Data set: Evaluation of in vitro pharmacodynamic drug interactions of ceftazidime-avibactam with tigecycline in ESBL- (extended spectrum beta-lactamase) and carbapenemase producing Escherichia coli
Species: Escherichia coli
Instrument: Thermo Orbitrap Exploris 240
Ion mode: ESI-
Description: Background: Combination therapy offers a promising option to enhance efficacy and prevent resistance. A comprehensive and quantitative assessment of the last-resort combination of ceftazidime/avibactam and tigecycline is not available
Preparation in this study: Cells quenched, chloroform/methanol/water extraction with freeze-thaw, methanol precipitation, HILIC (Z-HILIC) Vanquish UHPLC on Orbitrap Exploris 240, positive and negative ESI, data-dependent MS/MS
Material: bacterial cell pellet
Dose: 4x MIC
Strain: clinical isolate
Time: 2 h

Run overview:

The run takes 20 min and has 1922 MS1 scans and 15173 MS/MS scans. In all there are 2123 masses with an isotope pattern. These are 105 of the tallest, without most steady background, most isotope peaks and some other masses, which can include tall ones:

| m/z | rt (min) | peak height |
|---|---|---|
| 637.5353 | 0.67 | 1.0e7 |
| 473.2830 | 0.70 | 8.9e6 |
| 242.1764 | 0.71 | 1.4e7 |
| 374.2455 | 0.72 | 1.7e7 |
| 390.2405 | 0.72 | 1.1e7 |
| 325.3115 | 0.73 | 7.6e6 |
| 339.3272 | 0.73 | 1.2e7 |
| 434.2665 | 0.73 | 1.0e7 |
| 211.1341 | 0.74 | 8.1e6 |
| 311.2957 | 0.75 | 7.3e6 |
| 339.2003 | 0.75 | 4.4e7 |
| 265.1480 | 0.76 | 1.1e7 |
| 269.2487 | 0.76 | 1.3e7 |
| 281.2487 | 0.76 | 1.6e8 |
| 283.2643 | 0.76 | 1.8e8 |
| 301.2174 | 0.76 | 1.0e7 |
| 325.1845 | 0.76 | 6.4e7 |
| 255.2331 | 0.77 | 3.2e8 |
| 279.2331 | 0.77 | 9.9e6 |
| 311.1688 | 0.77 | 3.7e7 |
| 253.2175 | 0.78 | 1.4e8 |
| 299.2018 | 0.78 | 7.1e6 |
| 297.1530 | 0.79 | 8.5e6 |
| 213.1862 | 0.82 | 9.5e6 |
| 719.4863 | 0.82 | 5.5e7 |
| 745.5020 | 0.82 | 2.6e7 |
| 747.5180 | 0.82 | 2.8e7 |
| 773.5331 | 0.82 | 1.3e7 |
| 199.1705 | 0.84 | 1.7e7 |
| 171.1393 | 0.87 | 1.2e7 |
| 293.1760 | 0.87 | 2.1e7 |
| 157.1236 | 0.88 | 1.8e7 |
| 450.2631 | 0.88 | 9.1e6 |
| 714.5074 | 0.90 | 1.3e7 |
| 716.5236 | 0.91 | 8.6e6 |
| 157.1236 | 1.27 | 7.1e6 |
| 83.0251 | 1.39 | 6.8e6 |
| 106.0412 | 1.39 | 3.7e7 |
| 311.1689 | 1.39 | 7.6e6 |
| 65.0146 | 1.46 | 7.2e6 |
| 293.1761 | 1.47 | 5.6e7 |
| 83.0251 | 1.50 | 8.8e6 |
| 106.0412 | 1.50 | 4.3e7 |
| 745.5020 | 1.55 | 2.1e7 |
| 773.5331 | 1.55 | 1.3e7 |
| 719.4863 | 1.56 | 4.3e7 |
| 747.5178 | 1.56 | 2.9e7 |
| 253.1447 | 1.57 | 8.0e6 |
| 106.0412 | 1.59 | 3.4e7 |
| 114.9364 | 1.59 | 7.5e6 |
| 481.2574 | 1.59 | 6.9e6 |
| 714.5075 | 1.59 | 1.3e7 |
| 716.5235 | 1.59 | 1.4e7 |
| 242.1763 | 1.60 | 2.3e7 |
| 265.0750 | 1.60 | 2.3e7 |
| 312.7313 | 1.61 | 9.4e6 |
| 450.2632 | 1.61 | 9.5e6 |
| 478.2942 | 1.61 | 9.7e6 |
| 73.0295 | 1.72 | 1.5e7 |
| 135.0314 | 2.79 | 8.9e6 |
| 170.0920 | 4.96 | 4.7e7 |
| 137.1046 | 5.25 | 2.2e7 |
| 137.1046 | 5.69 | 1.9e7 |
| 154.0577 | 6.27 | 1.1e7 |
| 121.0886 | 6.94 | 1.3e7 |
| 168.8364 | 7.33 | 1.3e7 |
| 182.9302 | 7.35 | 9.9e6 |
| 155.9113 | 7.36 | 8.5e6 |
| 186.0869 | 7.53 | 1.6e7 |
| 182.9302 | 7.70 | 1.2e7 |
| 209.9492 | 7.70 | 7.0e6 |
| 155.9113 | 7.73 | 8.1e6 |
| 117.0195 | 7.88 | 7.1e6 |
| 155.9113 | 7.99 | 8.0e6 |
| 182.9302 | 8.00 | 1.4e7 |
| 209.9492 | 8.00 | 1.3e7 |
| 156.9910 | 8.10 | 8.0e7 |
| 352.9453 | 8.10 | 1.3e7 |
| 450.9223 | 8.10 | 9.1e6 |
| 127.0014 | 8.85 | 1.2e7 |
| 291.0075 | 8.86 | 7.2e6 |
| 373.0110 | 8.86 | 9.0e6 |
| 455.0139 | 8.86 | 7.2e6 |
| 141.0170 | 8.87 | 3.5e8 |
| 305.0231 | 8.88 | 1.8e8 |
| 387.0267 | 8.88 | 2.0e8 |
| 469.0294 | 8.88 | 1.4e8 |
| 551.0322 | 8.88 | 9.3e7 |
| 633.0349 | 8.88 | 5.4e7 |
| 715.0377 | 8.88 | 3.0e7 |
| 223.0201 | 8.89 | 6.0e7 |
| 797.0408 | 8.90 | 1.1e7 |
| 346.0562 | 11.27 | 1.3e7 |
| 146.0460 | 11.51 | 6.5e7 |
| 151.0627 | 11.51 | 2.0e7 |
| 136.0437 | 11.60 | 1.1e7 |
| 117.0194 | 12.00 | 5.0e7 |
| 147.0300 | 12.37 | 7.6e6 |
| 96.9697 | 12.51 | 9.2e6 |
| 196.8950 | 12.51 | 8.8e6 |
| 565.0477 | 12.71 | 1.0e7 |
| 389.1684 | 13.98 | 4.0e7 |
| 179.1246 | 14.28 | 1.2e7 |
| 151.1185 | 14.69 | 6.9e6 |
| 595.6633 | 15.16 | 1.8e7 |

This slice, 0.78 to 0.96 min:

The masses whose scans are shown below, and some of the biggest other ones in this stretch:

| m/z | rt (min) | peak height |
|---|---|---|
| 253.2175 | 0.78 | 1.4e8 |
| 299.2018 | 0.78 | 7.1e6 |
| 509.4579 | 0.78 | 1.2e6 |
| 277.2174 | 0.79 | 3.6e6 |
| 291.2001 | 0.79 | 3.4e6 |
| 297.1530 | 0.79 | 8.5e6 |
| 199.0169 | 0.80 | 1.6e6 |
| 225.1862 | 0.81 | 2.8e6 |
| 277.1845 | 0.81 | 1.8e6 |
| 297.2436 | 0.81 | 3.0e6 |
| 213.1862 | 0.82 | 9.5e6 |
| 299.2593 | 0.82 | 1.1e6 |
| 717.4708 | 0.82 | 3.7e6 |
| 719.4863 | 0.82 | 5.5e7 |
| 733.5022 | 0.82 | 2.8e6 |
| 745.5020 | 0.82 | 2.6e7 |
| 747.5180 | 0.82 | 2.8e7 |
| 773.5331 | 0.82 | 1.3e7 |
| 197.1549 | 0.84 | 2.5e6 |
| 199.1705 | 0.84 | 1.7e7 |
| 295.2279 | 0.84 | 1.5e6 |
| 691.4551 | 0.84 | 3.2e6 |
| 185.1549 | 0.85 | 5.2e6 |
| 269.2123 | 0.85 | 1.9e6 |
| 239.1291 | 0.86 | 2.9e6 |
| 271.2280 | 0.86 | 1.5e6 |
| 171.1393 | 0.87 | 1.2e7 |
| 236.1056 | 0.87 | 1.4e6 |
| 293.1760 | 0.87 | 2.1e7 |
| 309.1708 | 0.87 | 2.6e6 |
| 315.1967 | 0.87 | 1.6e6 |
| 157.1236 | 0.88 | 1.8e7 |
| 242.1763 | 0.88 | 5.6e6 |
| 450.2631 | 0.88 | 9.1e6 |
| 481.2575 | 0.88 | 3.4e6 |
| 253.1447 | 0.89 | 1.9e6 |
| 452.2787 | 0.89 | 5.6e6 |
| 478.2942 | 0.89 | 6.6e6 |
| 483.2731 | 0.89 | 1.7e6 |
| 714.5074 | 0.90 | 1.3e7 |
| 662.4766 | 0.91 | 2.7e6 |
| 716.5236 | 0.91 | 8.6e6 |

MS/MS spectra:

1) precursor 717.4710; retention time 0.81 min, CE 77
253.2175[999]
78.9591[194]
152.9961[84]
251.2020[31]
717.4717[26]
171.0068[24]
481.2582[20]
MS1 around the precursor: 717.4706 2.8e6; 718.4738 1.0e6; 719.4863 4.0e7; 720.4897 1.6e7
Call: Fragments are those of a phosphatidylglycerol (or its isomer BMP). Mass fits PG 16:1_16:1, C38H71O10P, as [M-H]-.
Assigned peaks:
  m/z 78.9591 O3P-
  m/z 152.9961 C3H6O5P-
  m/z 253.2175 C16H29O2-
  m/z 717.4717 precursor

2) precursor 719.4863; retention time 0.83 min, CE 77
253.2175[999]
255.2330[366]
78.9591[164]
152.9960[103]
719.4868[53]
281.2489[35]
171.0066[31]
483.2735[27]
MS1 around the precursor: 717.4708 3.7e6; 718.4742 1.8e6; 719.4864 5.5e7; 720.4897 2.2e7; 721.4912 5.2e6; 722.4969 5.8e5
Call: The fragments point to phosphatidylglycerol (or its isomer BMP): PG 16:0_16:1, C38H73O10P, [M-H]-.
Assigned peaks:
  m/z 78.9591 O3P-
  m/z 152.9960 C3H6O5P-
  m/z 253.2175 C16H29O2-
  m/z 255.2330 C16H31O2-
  m/z 719.4868 precursor

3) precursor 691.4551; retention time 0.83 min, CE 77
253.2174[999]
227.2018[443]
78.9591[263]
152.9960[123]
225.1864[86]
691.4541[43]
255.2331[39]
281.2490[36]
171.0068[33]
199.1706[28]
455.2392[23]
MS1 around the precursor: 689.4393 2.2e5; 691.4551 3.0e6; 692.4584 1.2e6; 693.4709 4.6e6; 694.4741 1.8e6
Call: The fragments point to phosphatidylglycerol (or its isomer BMP): PG 14:0_16:1, C36H69O10P, [M-H]-. Chain lengths come from the fragments; sn-positions and double-bond positions are open.
Assigned peaks:
  m/z 78.9591 O3P-
  m/z 152.9960 C3H6O5P-
  m/z 225.1864 C14H25O2-
  m/z 227.2018 C14H27O2-
  m/z 253.2174 C16H29O2-
  m/z 691.4541 precursor

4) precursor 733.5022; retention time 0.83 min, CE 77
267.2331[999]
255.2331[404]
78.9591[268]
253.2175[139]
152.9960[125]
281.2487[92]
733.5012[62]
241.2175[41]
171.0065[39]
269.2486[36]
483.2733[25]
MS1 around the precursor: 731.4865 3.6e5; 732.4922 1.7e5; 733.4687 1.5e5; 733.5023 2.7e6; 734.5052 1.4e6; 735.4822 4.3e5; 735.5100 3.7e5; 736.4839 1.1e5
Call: [M-H]- of PG 16:0_17:1, C39H75O10P (rule-based lipid annotation). Chain lengths come from the fragments; sn-positions and double-bond positions are open.
Assigned peaks:
  m/z 78.9591 O3P-
  m/z 152.9960 C3H6O5P-
  m/z 241.2175 C15H29O2-
  m/z 253.2175 C16H29O2-
  m/z 255.2331 C16H31O2-
  m/z 267.2331 C17H31O2-
  m/z 281.2487 C18H33O2-
  m/z 733.5012 precursor

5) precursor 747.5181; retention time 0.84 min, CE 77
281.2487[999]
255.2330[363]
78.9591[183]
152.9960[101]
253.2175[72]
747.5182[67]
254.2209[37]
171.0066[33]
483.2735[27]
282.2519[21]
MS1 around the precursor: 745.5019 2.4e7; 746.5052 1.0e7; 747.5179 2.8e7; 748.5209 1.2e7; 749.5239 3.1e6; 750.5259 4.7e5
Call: The fragments point to phosphatidylglycerol (or its isomer BMP): PG 16:0_18:1, C40H77O10P, [M-H]-. Chain lengths come from the fragments; sn-positions and double-bond positions are open.
Assigned peaks:
  m/z 78.9591 O3P-
  m/z 152.9960 C3H6O5P-
  m/z 253.2175 C16H29O2-
  m/z 255.2330 C16H31O2-
  m/z 281.2487 C18H33O2-
  m/z 747.5182 precursor

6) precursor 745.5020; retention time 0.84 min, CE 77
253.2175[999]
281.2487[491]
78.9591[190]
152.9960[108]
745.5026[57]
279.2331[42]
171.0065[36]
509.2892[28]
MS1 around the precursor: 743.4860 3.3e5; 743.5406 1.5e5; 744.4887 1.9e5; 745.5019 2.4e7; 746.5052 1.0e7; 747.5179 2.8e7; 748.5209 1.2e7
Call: [M-H]- of PG 16:1_18:1, C40H75O10P (rule-based lipid annotation). Double-bond positions are not determined.
Assigned peaks:
  m/z 78.9591 O3P-
  m/z 152.9960 C3H6O5P-
  m/z 253.2175 C16H29O2-
  m/z 279.2331 C18H31O2-
  m/z 281.2487 C18H33O2-
  m/z 745.5026 precursor

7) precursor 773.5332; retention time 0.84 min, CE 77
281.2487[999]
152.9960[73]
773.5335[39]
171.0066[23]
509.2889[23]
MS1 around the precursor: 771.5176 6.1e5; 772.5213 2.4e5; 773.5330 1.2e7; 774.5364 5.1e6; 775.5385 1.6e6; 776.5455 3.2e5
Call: The fragments point to phosphatidylglycerol (or its isomer BMP): PG 18:1_18:1, C42H79O10P, [M-H]-.
Assigned peaks:
  m/z 152.9960 C3H6O5P-
  m/z 281.2487 C18H33O2-
  m/z 773.5335 precursor

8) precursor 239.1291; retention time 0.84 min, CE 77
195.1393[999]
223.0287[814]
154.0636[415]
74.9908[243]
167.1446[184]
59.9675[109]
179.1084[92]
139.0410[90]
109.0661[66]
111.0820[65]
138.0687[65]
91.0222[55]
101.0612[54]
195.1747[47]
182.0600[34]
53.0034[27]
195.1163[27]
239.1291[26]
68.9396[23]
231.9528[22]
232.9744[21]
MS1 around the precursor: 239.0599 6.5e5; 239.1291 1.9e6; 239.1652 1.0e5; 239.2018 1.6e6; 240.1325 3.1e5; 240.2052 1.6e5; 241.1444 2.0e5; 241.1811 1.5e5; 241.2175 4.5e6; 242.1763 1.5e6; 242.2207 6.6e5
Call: Ion C13H19O4-, likely [M-H]- of C13H20O4; structure open.
Structure candidates for C13H20O4 [M-H]-, most likely first:
  CC(C)CC(=O)C1=C(O)C(CC(C)C)OC1=O, p=0.20
  something else, p=0.80
Assigned peaks:
  m/z 101.0612 C5H9O2-
  m/z 109.0661 C7H9O-
  m/z 111.0820 C7H11O-
  m/z 139.0410 C7H7O3-
  m/z 154.0636 C8H10O3-•
  m/z 167.1446 C11H19O-
  m/z 179.1084 C11H15O2-
  m/z 195.1393 C12H19O2-
  m/z 239.1291 precursor

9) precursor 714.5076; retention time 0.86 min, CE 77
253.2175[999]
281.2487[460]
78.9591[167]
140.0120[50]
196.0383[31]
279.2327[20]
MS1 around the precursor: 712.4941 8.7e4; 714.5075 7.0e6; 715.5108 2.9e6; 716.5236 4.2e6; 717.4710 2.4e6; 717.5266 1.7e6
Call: phosphatidylethanolamine; PE 16:1_18:1; C39H74NO8P; [M-H]-.
Assigned peaks:
  m/z 78.9591 O3P-
  m/z 140.0120 C2H7NO4P-
  m/z 253.2175 C16H29O2-
  m/z 281.2487 C18H33O2-

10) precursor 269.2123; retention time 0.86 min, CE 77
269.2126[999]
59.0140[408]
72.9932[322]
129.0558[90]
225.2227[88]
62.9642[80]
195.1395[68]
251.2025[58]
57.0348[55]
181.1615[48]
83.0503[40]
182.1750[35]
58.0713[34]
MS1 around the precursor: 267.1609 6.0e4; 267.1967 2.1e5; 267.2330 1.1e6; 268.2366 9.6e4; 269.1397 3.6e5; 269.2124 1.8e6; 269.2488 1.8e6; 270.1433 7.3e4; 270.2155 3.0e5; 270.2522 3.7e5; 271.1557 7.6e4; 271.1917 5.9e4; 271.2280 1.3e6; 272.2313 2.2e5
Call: Ion formula C16H29O3-; adduct and structure open. Possibly formed in the source.
Assigned peaks:
  m/z 57.0348 C3H5O-
  m/z 59.0140 C2H3O2-
  m/z 72.9932 C2HO3-
  m/z 83.0503 C5H7O-
  m/z 129.0558 C6H9O3-
  m/z 195.1395 C12H19O2-
  m/z 225.2227 C15H29O-
  m/z 251.2025 C16H27O2-
  m/z 269.2126 precursor

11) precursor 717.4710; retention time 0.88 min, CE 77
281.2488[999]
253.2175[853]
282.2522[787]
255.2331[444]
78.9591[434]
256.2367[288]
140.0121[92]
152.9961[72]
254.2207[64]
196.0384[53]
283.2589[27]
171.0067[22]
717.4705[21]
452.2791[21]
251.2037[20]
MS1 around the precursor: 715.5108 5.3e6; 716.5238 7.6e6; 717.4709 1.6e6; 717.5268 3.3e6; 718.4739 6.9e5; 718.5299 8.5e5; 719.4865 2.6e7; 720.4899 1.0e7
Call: Ion C38H70O10P-, likely [M-H]- of C38H71O10P; structure open.
Assigned peaks:
  m/z 78.9591 O3P-
  m/z 152.9961 C3H6O5P-
  m/z 253.2175 C16H29O2-
  m/z 255.2331 C16H31O2-
  m/z 281.2488 C18H33O2-
  m/z 717.4705 precursor

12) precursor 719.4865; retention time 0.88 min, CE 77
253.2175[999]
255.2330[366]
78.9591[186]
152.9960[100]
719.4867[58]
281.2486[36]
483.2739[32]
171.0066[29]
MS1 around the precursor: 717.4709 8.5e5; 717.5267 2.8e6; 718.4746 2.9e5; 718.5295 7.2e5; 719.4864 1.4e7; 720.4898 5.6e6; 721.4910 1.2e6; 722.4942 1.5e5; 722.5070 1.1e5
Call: phosphatidylglycerol (or its isomer BMP); PG 16:0_16:1; C38H73O10P; [M-H]-.
Assigned peaks:
  m/z 78.9591 O3P-
  m/z 152.9960 C3H6O5P-
  m/z 253.2175 C16H29O2-
  m/z 255.2330 C16H31O2-
  m/z 719.4867 precursor

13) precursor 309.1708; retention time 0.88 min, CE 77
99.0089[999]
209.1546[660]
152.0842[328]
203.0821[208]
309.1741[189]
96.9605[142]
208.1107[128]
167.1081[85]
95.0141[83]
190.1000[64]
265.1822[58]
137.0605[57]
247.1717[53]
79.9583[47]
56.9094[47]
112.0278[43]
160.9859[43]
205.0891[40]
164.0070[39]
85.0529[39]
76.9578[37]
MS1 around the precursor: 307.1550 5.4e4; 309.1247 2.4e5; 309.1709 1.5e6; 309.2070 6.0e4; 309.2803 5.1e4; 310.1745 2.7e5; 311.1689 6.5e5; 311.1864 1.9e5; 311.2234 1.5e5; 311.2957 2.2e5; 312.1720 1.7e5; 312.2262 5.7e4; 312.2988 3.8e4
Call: Ion formula C17H25O5-; adduct and structure open.
Assigned peaks:
  m/z 95.0141 C5H3O2-
  m/z 99.0089 C4H3O3-
  m/z 137.0605 C8H9O2-
  m/z 152.0842 C9H12O2-•
  m/z 167.1081 C10H15O2-
  m/z 208.1107 C12H16O3-•
  m/z 209.1546 C13H21O2-
  m/z 309.1741 precursor

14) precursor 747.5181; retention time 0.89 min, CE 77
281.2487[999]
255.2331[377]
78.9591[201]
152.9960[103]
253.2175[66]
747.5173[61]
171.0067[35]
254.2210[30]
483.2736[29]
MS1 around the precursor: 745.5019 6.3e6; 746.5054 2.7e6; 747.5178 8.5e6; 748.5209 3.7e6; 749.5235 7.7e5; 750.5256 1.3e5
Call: phosphatidylglycerol (or its isomer BMP); PG 16:0_18:1; C40H77O10P; [M-H]-.
Assigned peaks:
  m/z 78.9591 O3P-
  m/z 152.9960 C3H6O5P-
  m/z 253.2175 C16H29O2-
  m/z 255.2331 C16H31O2-
  m/z 281.2487 C18H33O2-
  m/z 747.5173 precursor

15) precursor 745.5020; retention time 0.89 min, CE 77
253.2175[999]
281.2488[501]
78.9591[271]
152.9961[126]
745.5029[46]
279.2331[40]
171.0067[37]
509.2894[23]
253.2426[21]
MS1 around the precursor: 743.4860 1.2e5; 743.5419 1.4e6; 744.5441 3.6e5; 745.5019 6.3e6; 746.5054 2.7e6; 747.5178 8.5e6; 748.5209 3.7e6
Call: The fragments point to phosphatidylglycerol (or its isomer BMP): PG 16:1_18:1, C40H75O10P, [M-H]-.
Assigned peaks:
  m/z 78.9591 O3P-
  m/z 152.9961 C3H6O5P-
  m/z 253.2175 C16H29O2-
  m/z 279.2331 C18H31O2-
  m/z 281.2488 C18H33O2-
  m/z 745.5029 precursor

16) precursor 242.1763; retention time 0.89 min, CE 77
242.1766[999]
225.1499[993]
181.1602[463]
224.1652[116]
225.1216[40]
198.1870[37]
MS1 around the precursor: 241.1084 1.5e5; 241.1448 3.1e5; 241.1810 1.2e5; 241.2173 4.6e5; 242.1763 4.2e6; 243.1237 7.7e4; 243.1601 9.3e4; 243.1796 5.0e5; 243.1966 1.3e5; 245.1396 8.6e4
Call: Ion C13H24NO3-, likely [M-H]- of C13H25NO3; structure open.
Structure candidates for C13H25NO3 [M-H]-, most likely first:
  13-amino-13-oxotridecanoic acid, NC(=O)CCCCCCCCCCCC(=O)O (in silico), p=0.17
  something else, p=0.83
Assigned peaks:
  m/z 181.1602 C12H21O-
  m/z 224.1652 C13H22NO2-
  m/z 225.1499 C13H21O3-
  m/z 242.1766 precursor

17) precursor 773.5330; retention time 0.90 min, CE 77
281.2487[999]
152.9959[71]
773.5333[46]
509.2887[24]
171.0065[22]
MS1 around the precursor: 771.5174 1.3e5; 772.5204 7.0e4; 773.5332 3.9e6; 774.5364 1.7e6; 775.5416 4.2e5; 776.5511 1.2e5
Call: Lipid: PG 18:1_18:1 (C42H79O10P, [M-H]-).
Assigned peaks:
  m/z 152.9959 C3H6O5P-
  m/z 281.2487 C18H33O2-
  m/z 773.5333 precursor

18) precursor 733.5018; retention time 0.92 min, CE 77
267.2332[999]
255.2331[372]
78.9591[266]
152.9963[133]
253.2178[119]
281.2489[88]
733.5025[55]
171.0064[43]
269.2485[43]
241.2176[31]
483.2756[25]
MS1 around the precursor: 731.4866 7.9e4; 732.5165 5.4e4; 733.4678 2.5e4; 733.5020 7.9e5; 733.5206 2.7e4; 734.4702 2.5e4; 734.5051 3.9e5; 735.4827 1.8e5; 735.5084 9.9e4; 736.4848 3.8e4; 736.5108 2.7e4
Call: Level 3: PG 16:0_17:1 | C39H75O10P | [M-H]-.
Assigned peaks:
  m/z 78.9591 O3P-
  m/z 152.9963 C3H6O5P-
  m/z 171.0064 C3H8O6P-
  m/z 253.2178 C16H29O2-
  m/z 255.2331 C16H31O2-
  m/z 267.2332 C17H31O2-
  m/z 269.2485 C17H33O2-
  m/z 281.2489 C18H33O2-
  m/z 733.5025 precursor

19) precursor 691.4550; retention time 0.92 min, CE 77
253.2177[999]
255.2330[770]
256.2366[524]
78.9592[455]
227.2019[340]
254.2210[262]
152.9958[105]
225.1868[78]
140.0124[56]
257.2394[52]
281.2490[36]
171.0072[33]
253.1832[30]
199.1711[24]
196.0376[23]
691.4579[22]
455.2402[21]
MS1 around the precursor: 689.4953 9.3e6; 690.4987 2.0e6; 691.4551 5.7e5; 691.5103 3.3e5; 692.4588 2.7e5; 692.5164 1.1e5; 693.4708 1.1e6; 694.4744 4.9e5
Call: Level 3: PG 14:0_16:1 | C36H69O10P | [M-H]-.
Assigned peaks:
  m/z 78.9592 O3P-
  m/z 152.9958 C3H6O5P-
  m/z 225.1868 C14H25O2-
  m/z 227.2019 C14H27O2-
  m/z 253.2177 C16H29O2-
  m/z 255.2330 C16H31O2-
  m/z 691.4579 precursor

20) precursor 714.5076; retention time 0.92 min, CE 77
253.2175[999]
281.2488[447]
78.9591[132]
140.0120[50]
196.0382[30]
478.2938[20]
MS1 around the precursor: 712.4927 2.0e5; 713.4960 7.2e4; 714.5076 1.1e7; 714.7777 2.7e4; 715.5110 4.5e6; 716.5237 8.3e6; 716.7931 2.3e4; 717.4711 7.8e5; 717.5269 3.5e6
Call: The fragments point to phosphatidylethanolamine: PE 16:1_18:1, C39H74NO8P, [M-H]-. Chain lengths come from the fragments; sn-positions and double-bond positions are open.
Assigned peaks:
  m/z 78.9591 O3P-
  m/z 140.0120 C2H7NO4P-
  m/z 253.2175 C16H29O2-
  m/z 281.2488 C18H33O2-

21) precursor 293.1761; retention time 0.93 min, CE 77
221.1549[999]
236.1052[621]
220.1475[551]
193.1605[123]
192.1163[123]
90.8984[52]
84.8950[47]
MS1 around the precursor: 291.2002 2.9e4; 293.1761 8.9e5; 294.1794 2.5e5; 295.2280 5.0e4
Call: Formula only (level 4): ion C17H25O4-; adduct uncertain.
Assigned peaks:
  m/z 192.1163 C12H16O2-•
  m/z 193.1605 C13H21O-
  m/z 220.1475 C14H20O2-•
  m/z 221.1549 C14H21O2-
  m/z 236.1052 C13H16O4-•

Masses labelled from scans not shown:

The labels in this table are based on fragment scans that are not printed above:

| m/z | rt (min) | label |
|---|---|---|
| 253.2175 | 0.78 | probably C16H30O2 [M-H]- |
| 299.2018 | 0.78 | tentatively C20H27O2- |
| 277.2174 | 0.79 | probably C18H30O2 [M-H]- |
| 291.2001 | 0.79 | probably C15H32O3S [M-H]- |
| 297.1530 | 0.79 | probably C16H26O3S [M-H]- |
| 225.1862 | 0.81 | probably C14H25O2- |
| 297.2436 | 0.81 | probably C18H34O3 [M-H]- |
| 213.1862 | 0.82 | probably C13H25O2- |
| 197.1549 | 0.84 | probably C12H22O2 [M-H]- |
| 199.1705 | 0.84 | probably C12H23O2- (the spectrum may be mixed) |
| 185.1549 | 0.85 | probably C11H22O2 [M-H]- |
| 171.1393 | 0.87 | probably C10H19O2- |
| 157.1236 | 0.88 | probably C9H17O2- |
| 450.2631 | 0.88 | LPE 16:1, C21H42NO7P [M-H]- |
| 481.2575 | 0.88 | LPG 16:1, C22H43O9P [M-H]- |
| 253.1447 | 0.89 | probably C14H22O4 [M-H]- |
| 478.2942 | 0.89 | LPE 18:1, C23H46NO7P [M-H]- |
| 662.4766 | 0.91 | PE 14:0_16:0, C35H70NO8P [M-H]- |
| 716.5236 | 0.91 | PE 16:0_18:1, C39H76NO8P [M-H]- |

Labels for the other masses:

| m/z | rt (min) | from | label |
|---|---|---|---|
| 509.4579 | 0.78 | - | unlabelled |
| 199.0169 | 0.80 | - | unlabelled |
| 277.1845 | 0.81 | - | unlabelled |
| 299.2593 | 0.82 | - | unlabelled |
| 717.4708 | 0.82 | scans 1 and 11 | PG 16:1_16:1 or its isomer BMP, C38H71O10P [M-H]- |
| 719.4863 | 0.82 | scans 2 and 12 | PG 16:0_16:1 or its isomer BMP, C38H73O10P [M-H]- |
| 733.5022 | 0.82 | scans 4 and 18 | PG 16:0_17:1 or its isomer BMP, C39H75O10P [M-H]- |
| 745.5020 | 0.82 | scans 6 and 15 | PG 16:1_18:1 or its isomer BMP, C40H75O10P [M-H]- |
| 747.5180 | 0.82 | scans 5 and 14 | PG 16:0_18:1 or its isomer BMP, C40H77O10P [M-H]- |
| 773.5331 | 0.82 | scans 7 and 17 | PG 18:1_18:1 or its isomer BMP, C42H79O10P [M-H]- |
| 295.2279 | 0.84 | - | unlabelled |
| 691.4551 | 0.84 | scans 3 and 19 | PG 14:0_16:1 or its isomer BMP, C36H69O10P [M-H]- |
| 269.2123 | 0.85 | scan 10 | C16H29O3- |
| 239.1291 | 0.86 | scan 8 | probably C13H20O4 [M-H]- |
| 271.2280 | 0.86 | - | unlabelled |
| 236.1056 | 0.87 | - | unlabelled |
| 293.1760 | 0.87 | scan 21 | C17H25O4- |
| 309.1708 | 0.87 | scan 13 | C17H25O5- |
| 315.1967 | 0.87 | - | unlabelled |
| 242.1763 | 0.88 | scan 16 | probably C13H25NO3 [M-H]- |
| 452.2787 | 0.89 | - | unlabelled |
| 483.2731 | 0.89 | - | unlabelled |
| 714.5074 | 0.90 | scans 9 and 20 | PE 16:1_18:1, C39H74NO8P [M-H]- |